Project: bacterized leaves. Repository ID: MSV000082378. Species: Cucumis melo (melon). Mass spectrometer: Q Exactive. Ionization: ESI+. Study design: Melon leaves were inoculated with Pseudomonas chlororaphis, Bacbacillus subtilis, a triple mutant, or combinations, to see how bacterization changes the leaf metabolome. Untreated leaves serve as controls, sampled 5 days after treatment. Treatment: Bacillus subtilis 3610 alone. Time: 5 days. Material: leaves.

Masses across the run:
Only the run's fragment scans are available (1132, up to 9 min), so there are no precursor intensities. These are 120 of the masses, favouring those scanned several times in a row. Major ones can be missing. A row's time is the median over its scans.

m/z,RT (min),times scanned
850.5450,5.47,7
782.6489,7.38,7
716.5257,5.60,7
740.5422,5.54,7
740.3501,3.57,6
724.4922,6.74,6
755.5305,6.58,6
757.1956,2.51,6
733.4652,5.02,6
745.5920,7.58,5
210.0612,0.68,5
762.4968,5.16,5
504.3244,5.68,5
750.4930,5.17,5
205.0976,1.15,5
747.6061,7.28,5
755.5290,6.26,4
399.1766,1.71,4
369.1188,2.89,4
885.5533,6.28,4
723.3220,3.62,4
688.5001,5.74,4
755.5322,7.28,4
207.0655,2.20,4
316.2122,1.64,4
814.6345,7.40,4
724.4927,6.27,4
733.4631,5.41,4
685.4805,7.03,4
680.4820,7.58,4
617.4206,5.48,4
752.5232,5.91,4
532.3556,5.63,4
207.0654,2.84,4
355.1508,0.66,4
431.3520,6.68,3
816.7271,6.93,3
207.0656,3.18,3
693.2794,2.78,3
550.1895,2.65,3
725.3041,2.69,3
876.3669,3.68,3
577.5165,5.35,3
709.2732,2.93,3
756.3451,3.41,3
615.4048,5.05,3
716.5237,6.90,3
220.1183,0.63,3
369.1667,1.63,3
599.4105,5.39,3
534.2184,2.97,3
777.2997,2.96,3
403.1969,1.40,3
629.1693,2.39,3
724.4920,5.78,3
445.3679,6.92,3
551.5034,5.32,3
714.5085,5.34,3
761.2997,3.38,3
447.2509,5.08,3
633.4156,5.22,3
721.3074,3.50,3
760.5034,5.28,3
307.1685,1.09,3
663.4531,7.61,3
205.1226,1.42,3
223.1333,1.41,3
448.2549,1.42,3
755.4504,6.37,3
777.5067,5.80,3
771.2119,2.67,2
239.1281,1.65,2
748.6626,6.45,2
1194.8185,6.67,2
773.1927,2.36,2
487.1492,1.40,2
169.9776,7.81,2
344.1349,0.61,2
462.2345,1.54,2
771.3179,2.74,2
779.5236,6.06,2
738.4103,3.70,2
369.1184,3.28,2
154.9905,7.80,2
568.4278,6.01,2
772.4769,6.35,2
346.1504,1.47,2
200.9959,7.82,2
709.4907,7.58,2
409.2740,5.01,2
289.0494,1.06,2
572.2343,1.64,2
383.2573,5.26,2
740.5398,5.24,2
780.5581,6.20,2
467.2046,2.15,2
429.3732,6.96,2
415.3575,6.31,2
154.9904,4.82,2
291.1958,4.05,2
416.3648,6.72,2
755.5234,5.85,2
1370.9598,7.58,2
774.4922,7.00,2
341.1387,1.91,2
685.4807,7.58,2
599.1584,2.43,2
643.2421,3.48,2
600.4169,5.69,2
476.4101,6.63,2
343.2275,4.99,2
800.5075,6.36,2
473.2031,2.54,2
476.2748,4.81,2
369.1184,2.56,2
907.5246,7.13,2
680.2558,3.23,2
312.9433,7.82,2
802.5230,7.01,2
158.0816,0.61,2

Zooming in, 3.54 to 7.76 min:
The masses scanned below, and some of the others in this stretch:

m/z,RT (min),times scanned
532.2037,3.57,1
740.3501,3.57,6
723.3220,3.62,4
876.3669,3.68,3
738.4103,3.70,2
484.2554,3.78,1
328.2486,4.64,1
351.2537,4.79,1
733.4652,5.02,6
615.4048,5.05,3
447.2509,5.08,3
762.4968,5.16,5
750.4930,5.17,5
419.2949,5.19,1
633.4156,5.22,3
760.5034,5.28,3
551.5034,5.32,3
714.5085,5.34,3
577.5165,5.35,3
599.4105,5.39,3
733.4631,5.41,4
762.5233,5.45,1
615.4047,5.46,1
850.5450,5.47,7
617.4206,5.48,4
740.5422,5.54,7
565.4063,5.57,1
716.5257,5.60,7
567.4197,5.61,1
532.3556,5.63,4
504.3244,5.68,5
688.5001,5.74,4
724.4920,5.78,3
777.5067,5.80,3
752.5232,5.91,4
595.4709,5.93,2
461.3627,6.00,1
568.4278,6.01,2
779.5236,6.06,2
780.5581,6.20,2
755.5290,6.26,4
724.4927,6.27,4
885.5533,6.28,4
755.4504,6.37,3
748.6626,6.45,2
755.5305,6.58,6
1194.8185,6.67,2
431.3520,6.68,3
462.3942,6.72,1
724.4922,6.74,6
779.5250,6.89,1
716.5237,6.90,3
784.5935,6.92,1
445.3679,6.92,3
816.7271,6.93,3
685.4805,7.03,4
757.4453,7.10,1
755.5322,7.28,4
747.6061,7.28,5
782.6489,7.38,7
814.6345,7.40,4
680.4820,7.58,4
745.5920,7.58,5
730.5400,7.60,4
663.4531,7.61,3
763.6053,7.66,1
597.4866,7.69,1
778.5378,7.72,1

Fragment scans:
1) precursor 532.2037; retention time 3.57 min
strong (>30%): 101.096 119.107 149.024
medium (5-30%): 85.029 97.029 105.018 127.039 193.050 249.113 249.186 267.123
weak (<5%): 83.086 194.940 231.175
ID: Ion C23H34NO13+, likely [M+NH4]+ of C23H30O13; structure open.
Peaks: 267.123 C14H19O5+; 249.186 C16H25O2+; 249.113 C14H17O4+; 193.050 C10H9O4+; 149.024 C8H5O3+; 127.039 C6H7O3+; 119.107 C6H15O2+; 105.018 C3H5O4+; 101.096 C6H13O+; 97.029 C5H5O2+; 85.029 C4H5O2+; 83.086 C6H11+

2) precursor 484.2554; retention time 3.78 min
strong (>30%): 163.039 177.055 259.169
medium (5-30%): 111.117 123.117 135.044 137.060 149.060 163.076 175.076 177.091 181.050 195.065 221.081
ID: Ion C24H38NO9+, likely [M+NH4]+ of C24H34O9; structure open.
Peaks: 259.169 C17H23O2+; 221.081 C12H13O4+; 195.065 C10H11O4+; 181.050 C9H9O4+; 177.091 C11H13O2+; 177.055 C10H9O3+; 175.076 C11H11O2+; 163.076 C10H11O2+; 163.039 C9H7O3+; 149.060 C9H9O2+; 137.060 C8H9O2+; 135.044 C8H7O2+; 123.117 C9H15+; 111.117 C8H15+

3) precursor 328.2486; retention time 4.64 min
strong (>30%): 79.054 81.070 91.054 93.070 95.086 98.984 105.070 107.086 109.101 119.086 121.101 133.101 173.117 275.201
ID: Ion C18H34NO4+, likely [M+NH4]+ of C18H30O4; structure open.
Peaks: 275.201 C18H27O2+ loss of 2 H2O + NH3; 173.117 C9H17O3+; 133.101 C10H13+; 121.101 C9H13+; 119.086 C9H11+; 109.101 C8H13+; 107.086 C8H11+; 105.070 C8H9+; 95.086 C7H11+; 93.070 C7H9+; 91.054 C7H7+; 81.070 C6H9+; 79.054 C6H7+

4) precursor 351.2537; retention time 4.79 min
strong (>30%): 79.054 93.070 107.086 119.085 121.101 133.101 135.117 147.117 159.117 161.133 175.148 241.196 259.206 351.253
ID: Composition C21H35O4+; not identified further.
Peaks: 351.253 C21H35O4+ (precursor); 259.206 C18H27O+ loss of C3H8O3; 241.196 C18H25+; 175.148 C13H19+; 161.133 C12H17+; 159.117 C12H15+; 147.117 C11H15+; 135.117 C10H15+; 133.101 C10H13+; 121.101 C9H13+; 119.085 C9H11+; 107.086 C8H11+; 93.070 C7H9+; 79.054 C6H7+

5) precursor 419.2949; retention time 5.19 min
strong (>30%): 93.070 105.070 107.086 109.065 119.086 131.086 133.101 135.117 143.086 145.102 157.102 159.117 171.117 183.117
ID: Best ion formula, uncertain: C29H39O2+.
Peaks: 183.117 C14H15+; 171.117 C13H15+; 159.117 C12H15+; 157.102 C12H13+; 145.102 C11H13+; 143.086 C11H11+; 135.117 C10H15+; 133.101 C10H13+; 131.086 C10H11+; 119.086 C9H11+; 109.065 C7H9O+; 107.086 C8H11+; 105.070 C8H9+; 93.070 C7H9+

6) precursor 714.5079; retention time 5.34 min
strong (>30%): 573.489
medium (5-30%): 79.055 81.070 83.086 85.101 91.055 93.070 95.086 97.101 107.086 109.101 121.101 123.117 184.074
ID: Composition C39H73NO8P+; not identified further. Likely class: Glycerophospholipids.
Peaks: 573.489 C37H65O4+; 184.074 C5H15NO4P+; 123.117 C9H15+; 121.101 C9H13+; 109.101 C8H13+; 107.086 C8H11+; 97.101 C7H13+; 95.086 C7H11+; 93.070 C7H9+; 91.055 C7H7+; 85.101 C6H13+; 83.086 C6H11+; 81.070 C6H9+; 79.055 C6H7+

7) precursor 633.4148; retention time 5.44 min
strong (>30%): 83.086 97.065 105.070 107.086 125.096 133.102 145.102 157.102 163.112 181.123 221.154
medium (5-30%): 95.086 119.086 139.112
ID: Composition C40H57O6+; not identified further.
Peaks: 221.154 C14H21O2+; 181.123 C11H17O2+; 163.112 C11H15O+; 157.102 C12H13+; 145.102 C11H13+; 139.112 C9H15O+; 133.102 C10H13+; 125.096 C8H13O+; 119.086 C9H11+; 107.086 C8H11+; 105.070 C8H9+; 97.065 C6H9O+; 95.086 C7H11+; 83.086 C6H11+

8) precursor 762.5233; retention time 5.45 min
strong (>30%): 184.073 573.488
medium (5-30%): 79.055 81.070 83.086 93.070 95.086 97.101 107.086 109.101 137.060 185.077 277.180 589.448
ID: Best ion formula, uncertain: C38H78NNaO10P+. This ion alone may not settle the call.
Peaks: 589.448 C36H61O6+; 277.180 C17H25O3+; 137.060 C8H9O2+; 109.101 C8H13+; 107.086 C8H11+; 97.101 C7H13+; 95.086 C7H11+; 93.070 C7H9+; 83.086 C6H11+; 81.070 C6H9+; 79.055 C6H7+

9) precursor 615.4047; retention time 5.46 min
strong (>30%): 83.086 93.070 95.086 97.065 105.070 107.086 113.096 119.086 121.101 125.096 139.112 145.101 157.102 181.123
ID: Composition C40H55O5+; not identified further. This ion alone may not settle the call.
Peaks: 181.123 C11H17O2+; 157.102 C12H13+; 145.101 C11H13+; 139.112 C9H15O+; 125.096 C8H13O+; 121.101 C9H13+; 119.086 C9H11+; 113.096 C7H13O+; 107.086 C8H11+; 105.070 C8H9+; 97.065 C6H9O+; 95.086 C7H11+; 93.070 C7H9+; 83.086 C6H11+

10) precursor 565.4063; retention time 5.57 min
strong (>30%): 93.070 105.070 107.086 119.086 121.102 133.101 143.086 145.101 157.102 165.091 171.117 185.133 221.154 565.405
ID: Composition C40H53O2+; not identified further. Likely class: Prenol lipids.
Peaks: 565.405 C40H53O2+ (precursor); 221.154 C14H21O2+; 185.133 C14H17+; 171.117 C13H15+; 165.091 C10H13O2+; 157.102 C12H13+; 145.101 C11H13+; 143.086 C11H11+; 133.101 C10H13+; 121.102 C9H13+; 119.086 C9H11+; 107.086 C8H11+; 105.070 C8H9+; 93.070 C7H9+

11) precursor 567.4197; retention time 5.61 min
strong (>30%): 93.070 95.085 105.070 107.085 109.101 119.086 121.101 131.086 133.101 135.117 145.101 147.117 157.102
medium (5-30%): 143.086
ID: Composition C40H55O2+; not identified further. Likely class: Prenol lipids.
Peaks: 157.102 C12H13+; 147.117 C11H15+; 145.101 C11H13+; 143.086 C11H11+; 135.117 C10H15+; 133.101 C10H13+; 131.086 C10H11+; 121.101 C9H13+; 119.086 C9H11+; 109.101 C8H13+; 107.085 C8H11+; 105.070 C8H9+; 95.085 C7H11+; 93.070 C7H9+

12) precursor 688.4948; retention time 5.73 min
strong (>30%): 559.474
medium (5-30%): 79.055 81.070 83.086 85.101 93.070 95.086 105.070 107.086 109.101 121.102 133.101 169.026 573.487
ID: Composition C37H71NO8P+; not identified further.
Peaks: 559.474 C36H63O4+; 169.026 C4H10O5P+; 133.101 C10H13+; 121.102 C9H13+; 109.101 C8H13+; 107.086 C8H11+; 105.070 C8H9+; 95.086 C7H11+; 93.070 C7H9+; 85.101 C6H13+; 83.086 C6H11+; 81.070 C6H9+; 79.055 C6H7+

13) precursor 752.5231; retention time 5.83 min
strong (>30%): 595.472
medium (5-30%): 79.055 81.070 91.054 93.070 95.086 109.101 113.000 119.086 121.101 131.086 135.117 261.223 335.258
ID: Tentatively CCC=CCC=CCC=CCC=CCCCCC(=O)OC(COC(=O)CCCCCCCC=CCC=CCCCCCC)COP(=O)(O)OCC or a related isomer (C42H71O8P, [M+NH4]+).
Peaks: 335.258 C21H35O3+; 261.223 C18H29O+; 135.117 C10H15+; 131.086 C10H11+; 121.101 C9H13+; 119.086 C9H11+; 113.000 CH6O4P+; 109.101 C8H13+; 95.086 C7H11+; 93.070 C7H9+; 91.054 C7H7+; 81.070 C6H9+; 79.055 C6H7+

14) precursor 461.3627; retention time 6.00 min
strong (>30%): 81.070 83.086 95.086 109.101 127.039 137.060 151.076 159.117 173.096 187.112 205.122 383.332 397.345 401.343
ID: Composition C29H49O4+; not identified further.
Peaks: 401.343 C27H45O2+ loss of C2H4O2; 397.345 C28H45O+ loss of CH2O2 + H2O; 383.332 C27H43O+ loss of C2H6O3; 205.122 C13H17O2+; 187.112 C13H15O+; 173.096 C12H13O+; 159.117 C12H15+; 151.076 C9H11O2+; 137.060 C8H9O2+; 127.039 C6H7O3+; 109.101 C8H13+; 95.086 C7H11+; 83.086 C6H11+; 81.070 C6H9+

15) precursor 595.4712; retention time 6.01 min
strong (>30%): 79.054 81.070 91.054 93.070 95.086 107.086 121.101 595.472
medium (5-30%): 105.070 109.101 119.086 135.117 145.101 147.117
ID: Composition C39H63O4+; not identified further. Likely class: Glycerolipids.
Peaks: 595.472 C39H63O4+ (precursor); 147.117 C11H15+; 145.101 C11H13+; 135.117 C10H15+; 121.101 C9H13+; 119.086 C9H11+; 109.101 C8H13+; 107.086 C8H11+; 105.070 C8H9+; 95.086 C7H11+; 93.070 C7H9+; 91.054 C7H7+; 81.070 C6H9+; 79.054 C6H7+

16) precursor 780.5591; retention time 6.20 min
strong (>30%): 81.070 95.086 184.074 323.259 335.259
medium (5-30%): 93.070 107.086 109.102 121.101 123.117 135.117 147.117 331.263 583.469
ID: MGDG 17:2_18:3, C44H74O10, [M+NH4]+; monogalactosyldiacylglycerol by its class-specific fragments.
Peaks: 335.259 C21H35O3+; 331.263 C22H35O2+; 323.259 C20H35O3+; 147.117 C11H15+; 135.117 C10H15+; 123.117 C9H15+; 121.101 C9H13+; 109.102 C8H13+; 107.086 C8H11+; 95.086 C7H11+; 93.070 C7H9+; 81.070 C6H9+

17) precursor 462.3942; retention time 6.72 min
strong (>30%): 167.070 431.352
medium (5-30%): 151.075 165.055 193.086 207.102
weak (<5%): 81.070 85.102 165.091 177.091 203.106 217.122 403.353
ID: Formula only (level 4): C29H51NO3, [M+H]+.
Peaks: 431.352 C28H47O3+ loss of CH5N; 217.122 C14H17O2+; 207.102 C12H15O3+; 193.086 C11H13O3+; 177.091 C11H13O2+; 167.070 C9H11O3+; 165.055 C9H9O3+; 151.075 C9H11O2+

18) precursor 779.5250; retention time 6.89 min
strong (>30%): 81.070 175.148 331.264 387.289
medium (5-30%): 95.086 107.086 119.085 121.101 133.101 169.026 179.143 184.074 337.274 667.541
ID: Fragments with one fitting formula: 133.101 C10H13+, 121.101 C9H13+, 119.085 C9H11+, 107.086 C8H11+, 95.086 C7H11+, 81.070 C6H9+. Formula: undetermined. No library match.

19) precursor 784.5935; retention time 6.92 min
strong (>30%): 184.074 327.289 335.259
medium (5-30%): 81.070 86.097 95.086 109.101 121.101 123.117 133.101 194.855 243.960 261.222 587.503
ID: Formula only (level 4): ion C44H82NO10+; adduct uncertain.
Peaks: 587.503 C38H67O4+; 335.259 C21H35O3+; 327.289 C20H39O3+; 261.222 C18H29O+; 133.101 C10H13+; 123.117 C9H15+; 121.101 C9H13+; 109.101 C8H13+; 95.086 C7H11+; 86.097 C5H12N+; 81.070 C6H9+

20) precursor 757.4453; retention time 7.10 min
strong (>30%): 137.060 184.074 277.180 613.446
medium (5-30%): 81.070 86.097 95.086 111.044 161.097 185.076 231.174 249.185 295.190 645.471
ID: Fragments with one fitting formula: 111.044 C6H7O2+, 95.086 C7H11+, 86.097 C5H12N+, 81.070 C6H9+. Formula: undetermined. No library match.

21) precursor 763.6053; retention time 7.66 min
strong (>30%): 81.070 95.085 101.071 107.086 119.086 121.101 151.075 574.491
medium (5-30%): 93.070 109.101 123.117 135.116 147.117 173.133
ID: Fragments with one fitting formula: 173.133 C13H17+, 147.117 C11H15+, 135.116 C10H15+, 123.117 C9H15+, 121.101 C9H13+, 119.086 C9H11+, 109.101 C8H13+, 107.086 C8H11+, 101.071 C4H9N2O+, 95.085 C7H11+, 93.070 C7H9+, 81.070 C6H9+. Formula: undetermined. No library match.

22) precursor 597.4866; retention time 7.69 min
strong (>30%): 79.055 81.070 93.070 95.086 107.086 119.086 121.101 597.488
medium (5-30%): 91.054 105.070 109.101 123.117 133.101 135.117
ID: Composition C39H65O4+; not identified further. Likely class: Glycerolipids.
Peaks: 597.488 C39H65O4+ (precursor); 135.117 C10H15+; 133.101 C10H13+; 123.117 C9H15+; 121.101 C9H13+; 119.086 C9H11+; 109.101 C8H13+; 107.086 C8H11+; 105.070 C8H9+; 95.086 C7H11+; 93.070 C7H9+; 91.054 C7H7+; 81.070 C6H9+; 79.055 C6H7+

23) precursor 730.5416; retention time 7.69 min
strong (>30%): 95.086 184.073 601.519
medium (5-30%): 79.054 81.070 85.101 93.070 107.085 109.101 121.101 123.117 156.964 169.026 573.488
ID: [M+H]+ of PC 32:2, C40H76NO8P (rule-based lipid annotation).
Peaks: 601.519 C39H69O4+; 573.488 C37H65O4+; 184.073 C5H15NO4P+; 169.026 C4H10O5P+; 123.117 C9H15+; 121.101 C9H13+; 109.101 C8H13+; 107.085 C8H11+; 95.086 C7H11+; 93.070 C7H9+; 85.101 C6H13+; 81.070 C6H9+; 79.054 C6H7+

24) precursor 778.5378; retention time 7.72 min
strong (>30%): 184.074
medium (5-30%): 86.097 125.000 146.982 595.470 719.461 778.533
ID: Composition C42H78NNaO8P+; not identified further.
Peaks: 778.533 C42H78NNaO8P+ (precursor); 719.461 C39H69NaO8P+ loss of C3H9N; 146.982 C2H5NaO4P+; 86.097 C5H12N+

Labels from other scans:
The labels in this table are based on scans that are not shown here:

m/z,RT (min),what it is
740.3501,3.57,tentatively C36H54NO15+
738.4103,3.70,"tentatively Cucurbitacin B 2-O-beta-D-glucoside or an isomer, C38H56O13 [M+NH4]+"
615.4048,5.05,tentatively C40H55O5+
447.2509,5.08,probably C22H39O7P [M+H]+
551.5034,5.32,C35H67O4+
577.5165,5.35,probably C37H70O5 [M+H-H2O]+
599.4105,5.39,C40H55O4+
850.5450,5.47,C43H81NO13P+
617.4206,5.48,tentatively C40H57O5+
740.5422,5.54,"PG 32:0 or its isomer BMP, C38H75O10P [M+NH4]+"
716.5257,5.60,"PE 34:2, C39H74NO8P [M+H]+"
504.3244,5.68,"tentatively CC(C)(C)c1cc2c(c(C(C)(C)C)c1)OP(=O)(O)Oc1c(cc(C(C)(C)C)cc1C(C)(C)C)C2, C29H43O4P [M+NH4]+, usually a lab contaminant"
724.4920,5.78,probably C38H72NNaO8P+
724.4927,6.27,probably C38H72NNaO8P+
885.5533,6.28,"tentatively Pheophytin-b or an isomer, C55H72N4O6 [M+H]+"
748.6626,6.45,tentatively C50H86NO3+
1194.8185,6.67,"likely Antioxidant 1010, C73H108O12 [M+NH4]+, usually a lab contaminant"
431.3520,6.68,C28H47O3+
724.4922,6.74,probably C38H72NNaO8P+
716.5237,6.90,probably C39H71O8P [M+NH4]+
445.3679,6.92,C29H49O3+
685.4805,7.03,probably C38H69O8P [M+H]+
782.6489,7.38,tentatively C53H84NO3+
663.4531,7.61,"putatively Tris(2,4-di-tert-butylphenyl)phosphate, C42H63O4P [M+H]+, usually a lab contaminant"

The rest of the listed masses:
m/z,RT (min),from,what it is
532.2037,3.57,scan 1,probably C23H30O13 [M+NH4]+
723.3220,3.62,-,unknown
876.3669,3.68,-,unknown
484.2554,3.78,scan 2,probably C24H34O9 [M+NH4]+
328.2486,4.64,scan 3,probably C18H30O4 [M+NH4]+
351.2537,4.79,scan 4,C21H35O4+
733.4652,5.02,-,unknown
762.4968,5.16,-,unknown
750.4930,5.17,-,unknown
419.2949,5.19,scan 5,tentatively C29H39O2+
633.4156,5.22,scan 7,C40H57O6+
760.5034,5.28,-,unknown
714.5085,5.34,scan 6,C39H73NO8P+
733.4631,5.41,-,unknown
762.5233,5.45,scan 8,tentatively C38H78NNaO10P+
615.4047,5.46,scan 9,probably C40H55O5+
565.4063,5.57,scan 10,C40H53O2+
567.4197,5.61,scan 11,C40H55O2+
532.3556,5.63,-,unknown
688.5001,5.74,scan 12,C37H71NO8P+
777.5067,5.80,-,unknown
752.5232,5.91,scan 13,"tentatively CCC=CCC=CCC=CCC=CCCCCC(=O)OC(COC(=O)CCCCCCCC=CCC=CCCCCCC)COP(=O)(O)OCC or an isomer, C42H71O8P [M+NH4]+"
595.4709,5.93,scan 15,C39H63O4+
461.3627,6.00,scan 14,C29H49O4+
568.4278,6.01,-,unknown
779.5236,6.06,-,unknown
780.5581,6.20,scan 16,"MGDG 17:2_18:3, C44H74O10 [M+NH4]+"
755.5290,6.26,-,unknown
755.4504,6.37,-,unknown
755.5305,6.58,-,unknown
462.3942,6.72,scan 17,probably C29H51NO3 [M+H]+
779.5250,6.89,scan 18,unknown
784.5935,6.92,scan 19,C44H82NO10+
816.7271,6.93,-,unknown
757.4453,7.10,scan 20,unknown
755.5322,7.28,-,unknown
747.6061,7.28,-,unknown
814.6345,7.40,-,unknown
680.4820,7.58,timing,"probably [M+NH4]+ of the molecule that gives 663.4531 (putatively Tris(2,4-di-tert-butylphenyl)phosphate), usually a lab contaminant"
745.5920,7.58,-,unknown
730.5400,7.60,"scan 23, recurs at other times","PC 32:2, C40H76NO8P [M+H]+ (perhaps background, or a peak's tail)"
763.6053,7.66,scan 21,unknown
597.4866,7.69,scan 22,C39H65O4+
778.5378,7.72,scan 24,C42H78NNaO8P+

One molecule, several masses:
- At 7.61 min, 2 masses probably come from one molecule, putatively Tris(2,4-di-tert-butylphenyl)phosphate (C42H63O4P), usually a lab contaminant: 663.4531 [M+H]+ and 680.4820 [M+NH4]+.